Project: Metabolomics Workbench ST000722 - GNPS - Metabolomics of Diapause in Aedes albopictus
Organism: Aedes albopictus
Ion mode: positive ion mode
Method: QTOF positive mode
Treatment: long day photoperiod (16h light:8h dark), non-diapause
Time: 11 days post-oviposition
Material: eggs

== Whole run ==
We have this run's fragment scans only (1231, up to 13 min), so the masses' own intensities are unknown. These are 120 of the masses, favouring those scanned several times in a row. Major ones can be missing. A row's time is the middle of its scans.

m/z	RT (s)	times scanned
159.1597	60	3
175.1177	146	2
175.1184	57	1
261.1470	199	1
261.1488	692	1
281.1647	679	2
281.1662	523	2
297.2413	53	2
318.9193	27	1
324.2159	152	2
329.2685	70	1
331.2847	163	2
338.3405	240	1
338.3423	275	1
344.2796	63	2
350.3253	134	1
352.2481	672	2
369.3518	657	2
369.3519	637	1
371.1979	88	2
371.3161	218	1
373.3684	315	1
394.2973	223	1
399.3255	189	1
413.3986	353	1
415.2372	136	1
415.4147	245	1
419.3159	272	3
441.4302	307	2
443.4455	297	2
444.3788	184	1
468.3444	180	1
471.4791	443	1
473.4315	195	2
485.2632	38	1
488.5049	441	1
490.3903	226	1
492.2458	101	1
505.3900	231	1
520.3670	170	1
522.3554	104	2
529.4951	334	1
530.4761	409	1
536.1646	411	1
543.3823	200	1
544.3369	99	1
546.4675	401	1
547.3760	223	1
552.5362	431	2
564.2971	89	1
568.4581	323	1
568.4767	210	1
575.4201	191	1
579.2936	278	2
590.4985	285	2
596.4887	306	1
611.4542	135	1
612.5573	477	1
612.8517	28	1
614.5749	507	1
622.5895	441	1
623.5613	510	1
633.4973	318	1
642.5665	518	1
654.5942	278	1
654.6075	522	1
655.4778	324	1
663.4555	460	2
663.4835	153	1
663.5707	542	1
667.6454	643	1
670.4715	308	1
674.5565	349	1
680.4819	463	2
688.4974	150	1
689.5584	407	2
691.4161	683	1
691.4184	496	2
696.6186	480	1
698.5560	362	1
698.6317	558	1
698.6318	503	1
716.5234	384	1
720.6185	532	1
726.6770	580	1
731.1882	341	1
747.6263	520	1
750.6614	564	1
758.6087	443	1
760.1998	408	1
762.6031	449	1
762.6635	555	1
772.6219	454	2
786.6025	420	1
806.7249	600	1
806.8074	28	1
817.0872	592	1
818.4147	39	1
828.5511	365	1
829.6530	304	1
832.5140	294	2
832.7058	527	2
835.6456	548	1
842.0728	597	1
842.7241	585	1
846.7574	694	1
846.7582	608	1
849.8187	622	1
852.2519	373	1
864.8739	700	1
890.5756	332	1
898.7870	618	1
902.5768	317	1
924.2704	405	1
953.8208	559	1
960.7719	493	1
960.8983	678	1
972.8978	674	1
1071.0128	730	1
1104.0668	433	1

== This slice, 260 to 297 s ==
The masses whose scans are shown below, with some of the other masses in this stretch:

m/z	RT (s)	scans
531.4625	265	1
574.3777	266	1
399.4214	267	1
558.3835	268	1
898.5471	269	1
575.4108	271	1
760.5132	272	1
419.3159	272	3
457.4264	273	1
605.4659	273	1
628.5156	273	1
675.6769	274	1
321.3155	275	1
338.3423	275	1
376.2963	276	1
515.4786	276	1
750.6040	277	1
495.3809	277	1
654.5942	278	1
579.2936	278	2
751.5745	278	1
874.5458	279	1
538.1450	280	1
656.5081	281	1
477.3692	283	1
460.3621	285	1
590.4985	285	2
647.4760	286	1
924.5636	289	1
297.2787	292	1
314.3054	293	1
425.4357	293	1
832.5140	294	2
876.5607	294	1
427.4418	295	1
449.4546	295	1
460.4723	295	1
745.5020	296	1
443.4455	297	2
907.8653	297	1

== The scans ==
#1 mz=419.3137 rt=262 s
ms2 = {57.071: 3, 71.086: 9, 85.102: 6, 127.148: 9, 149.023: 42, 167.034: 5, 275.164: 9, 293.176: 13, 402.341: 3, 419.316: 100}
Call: [M+H]+ of C26H42O4; probably Diisononyl phthalate, CC(C)CCCCCCOC(=O)c1ccccc1C(=O)OCCCCCCC(C)C or a near isomer. Likely class: Benzene and substituted derivatives.
Peak formulas, by exact mass:
  419.316: C26H43O4+ precursor
  293.176: C17H25O4+
  275.164: C17H23O3+
  167.034: C8H7O4+
  149.023: C8H5O3+
  127.148: C9H19+
  85.102: C6H13+
  71.086: C5H11+

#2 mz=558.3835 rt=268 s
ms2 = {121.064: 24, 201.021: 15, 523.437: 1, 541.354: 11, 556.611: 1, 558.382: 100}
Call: Tentative composition C30H56NO6S+.
Peak formulas, by exact mass:
  558.382: C30H56NO6S+ precursor
  541.354: C30H53O6S+ loss of NH3
  201.021: C8H9O4S+
  121.064: C8H9O+

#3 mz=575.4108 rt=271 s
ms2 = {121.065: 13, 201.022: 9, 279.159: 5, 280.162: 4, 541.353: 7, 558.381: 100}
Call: Tentative composition C30H59N2O6S+. This ion alone may not settle the call.
Peak formulas, by exact mass:
  558.381: C30H56NO6S+ loss of NH3
  279.159: C16H23O4+
  201.022: C8H9O4S+
  121.065: C8H9O+

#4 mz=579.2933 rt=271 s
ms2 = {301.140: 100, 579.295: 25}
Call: Composition C32H44NaO8+; not identified further. This scan alone may not settle the call.
Peak formulas, by exact mass:
  579.295: C32H44NaO8+ precursor
  301.140: C16H22NaO4+

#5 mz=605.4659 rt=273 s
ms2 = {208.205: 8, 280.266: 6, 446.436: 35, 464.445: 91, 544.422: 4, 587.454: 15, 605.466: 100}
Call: Tentatively the lipid PE-Cer 30:1;O2 (C32H65N2O6P, [M+H]+).
Peak formulas, by exact mass:
  605.466: C32H66N2O6P+ precursor
  587.454: C32H64N2O5P+ loss of H2O
  464.445: C30H58NO2+
  446.436: C30H56NO+
  208.205: C14H26N+

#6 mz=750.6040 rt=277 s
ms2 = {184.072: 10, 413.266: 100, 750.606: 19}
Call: Formula candidates: C41H85NO8P+ 0.44; C48H80NO5+ 0.32.

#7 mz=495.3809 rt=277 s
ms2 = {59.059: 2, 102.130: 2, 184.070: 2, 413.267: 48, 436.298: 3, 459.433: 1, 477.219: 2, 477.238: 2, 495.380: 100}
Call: Tentative composition C28H56KO4+. This ion alone may not settle the call.

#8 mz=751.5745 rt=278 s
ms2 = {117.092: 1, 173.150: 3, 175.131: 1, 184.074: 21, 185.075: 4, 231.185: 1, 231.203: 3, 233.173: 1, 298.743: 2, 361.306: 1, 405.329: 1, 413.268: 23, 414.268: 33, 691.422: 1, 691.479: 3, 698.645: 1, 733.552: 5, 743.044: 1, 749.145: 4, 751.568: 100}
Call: Tentative composition C43H80N2O6P+.

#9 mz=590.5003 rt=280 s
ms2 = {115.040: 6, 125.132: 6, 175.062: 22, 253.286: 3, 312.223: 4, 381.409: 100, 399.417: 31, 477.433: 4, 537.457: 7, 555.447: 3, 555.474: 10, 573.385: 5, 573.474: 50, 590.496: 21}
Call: Precursor ion composition C33H68NO7+; no structure assigned.
Peak formulas, by exact mass:
  590.496: C33H68NO7+ precursor
  573.474: C33H65O7+ loss of NH3
  399.417: C26H55O2+
  381.409: C26H53O+
  125.132: C9H17+
  115.040: C5H7O3+

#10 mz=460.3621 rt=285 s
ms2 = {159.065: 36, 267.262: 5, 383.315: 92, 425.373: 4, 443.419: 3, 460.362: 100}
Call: Tentative composition C25H50NO6+.
Peak formulas, by exact mass:
  460.362: C25H50NO6+ precursor
  383.315: C23H43O4+ loss of C2H7NO2
  159.065: C7H11O4+

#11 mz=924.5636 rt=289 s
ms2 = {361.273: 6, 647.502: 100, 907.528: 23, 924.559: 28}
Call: Tentatively the lipid PI 40:8 (C49H79O13P, [M+NH4]+).
Peak formulas, by exact mass:
  924.559: C49H83NO13P+ precursor
  907.528: C49H80O13P+ loss of NH3
  361.273: C23H37O3+

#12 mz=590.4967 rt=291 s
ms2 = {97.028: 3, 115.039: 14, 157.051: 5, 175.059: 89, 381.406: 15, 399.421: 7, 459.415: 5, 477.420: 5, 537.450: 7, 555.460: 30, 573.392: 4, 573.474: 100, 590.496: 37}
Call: Precursor loses H2O + NH3 to 555.460. Low-mass fragments fit 115.039 C5H7O3+.

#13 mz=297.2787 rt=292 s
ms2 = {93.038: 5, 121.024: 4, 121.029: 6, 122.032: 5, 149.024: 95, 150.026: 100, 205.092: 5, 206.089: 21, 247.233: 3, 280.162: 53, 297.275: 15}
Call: Tentative composition C19H37O2+. This ion alone may not settle the call. Much of the strong signal is not assigned to this ion.

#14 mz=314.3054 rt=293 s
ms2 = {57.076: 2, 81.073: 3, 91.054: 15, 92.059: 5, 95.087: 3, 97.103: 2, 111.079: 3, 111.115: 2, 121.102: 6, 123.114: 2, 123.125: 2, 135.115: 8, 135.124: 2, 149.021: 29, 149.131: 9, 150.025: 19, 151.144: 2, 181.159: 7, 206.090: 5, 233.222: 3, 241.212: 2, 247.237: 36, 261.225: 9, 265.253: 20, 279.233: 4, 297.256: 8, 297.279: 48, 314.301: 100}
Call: Precursor loses NH3 to 297.279. Low-mass fragments fit 91.054 C7H7+. Possible markers: 91.054 (benzyl or tropylium).

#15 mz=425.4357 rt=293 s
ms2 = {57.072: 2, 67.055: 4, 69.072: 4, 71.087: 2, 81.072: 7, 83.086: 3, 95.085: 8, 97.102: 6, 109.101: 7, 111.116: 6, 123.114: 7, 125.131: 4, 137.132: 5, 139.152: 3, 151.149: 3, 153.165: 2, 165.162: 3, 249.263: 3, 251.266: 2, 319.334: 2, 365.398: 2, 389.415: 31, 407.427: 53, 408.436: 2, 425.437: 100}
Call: Composition C28H57O2+; not identified further. This scan alone may not settle the call.

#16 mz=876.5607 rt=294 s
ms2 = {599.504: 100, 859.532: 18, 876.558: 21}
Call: Tentatively the lipid PI 36:4 (C45H79O13P, [M+NH4]+).
Peak formulas, by exact mass:
  876.558: C45H83NO13P+ precursor
  859.532: C45H80O13P+ loss of NH3
  599.504: C39H67O4+

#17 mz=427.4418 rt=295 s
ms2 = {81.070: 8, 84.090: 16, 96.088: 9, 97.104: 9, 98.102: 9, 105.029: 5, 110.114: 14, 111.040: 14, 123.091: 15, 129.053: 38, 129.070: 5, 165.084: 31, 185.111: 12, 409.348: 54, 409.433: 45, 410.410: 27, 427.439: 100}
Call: Low-mass fragments fit 129.070 C10H9+, 123.091 C7H11N2+, 81.070 C6H9+.

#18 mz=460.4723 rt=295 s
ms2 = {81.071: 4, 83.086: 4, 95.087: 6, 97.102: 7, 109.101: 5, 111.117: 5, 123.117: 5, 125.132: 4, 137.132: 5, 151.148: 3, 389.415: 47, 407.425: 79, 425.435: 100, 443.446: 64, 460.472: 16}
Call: C28H62NO3+; most likely C28H58O3 as [M+NH4]+. No structure assigned. Likely class: Fatty Acyls.
Structure candidates for C28H58O3 [M+NH4]+, most likely first:
  OCCCCCCCCCCCCCCCCCCCCCCCCCCC(O)CO (in silico) (0.09)
  octacosane-1,3,27-triol, CC(O)CCCCCCCCCCCCCCCCCCCCCCCC(O)CCO (0.09)
  not listed (0.82)
Peak formulas, by exact mass:
  460.472: C28H62NO3+ precursor
  443.446: C28H59O3+ loss of NH3
  425.435: C28H57O2+ loss of H2O + NH3
  407.425: C28H55O+ loss of 2 H2O + NH3
  389.415: C28H53+
  137.132: C10H17+
  123.117: C9H15+
  111.117: C8H15+
  109.101: C8H13+
  97.102: C7H13+
  83.086: C6H11+
  81.071: C6H9+

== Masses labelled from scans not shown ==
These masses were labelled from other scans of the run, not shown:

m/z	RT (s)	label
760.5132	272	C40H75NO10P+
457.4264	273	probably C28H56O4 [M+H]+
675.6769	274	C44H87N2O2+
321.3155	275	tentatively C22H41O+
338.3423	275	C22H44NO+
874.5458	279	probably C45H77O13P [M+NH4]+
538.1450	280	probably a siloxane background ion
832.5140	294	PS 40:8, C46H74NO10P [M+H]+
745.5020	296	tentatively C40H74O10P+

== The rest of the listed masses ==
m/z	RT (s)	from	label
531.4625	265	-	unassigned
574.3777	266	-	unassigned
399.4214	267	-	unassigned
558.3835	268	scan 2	tentatively C30H56NO6S+
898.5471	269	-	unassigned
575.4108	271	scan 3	tentatively C30H59N2O6S+
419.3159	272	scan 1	likely Diisononyl phthalate or an isomer, C26H42O4 [M+H]+, usually a lab contaminant
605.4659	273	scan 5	tentatively PE-Cer 30:1;O2, C32H65N2O6P [M+H]+
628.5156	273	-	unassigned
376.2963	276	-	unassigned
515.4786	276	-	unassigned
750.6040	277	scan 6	unassigned
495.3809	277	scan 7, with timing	probably [M+K]+ of the molecule that gives 457.4264 (C28H56O4)
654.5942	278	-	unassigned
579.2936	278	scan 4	probably C32H44NaO8+
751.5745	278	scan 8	tentatively C43H80N2O6P+
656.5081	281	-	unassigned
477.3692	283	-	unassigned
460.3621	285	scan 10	tentatively C25H50NO6+
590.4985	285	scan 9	C33H68NO7+
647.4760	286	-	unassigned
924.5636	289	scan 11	tentatively PI 40:8, C49H79O13P [M+NH4]+
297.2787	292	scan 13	tentatively C19H37O2+ (the spectrum may be mixed)
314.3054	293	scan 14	unassigned
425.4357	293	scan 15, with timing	probably [M+H-H2O]+ of the molecule that gives 460.4723 (C28H58O3)
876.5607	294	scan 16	tentatively PI 36:4, C45H79O13P [M+NH4]+
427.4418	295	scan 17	unassigned
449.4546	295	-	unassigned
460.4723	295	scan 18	probably C28H58O3 [M+NH4]+
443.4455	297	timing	probably [M+H]+ of the molecule that gives 460.4723 (C28H58O3)
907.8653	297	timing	probably [2M+Na]+ of the molecule that gives 460.4723 (C28H58O3)

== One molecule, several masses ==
- At 273 s, 2 masses probably come from one molecule, C28H56O4: 457.4264 [M+H]+ and 495.3809 [M+K]+.
- At 295 s, 4 masses probably come from one molecule, C28H58O3: 460.4723 [M+NH4]+, 443.4455 [M+H]+, 425.4357 [M+H-H2O]+ and 907.8653 [2M+Na]+.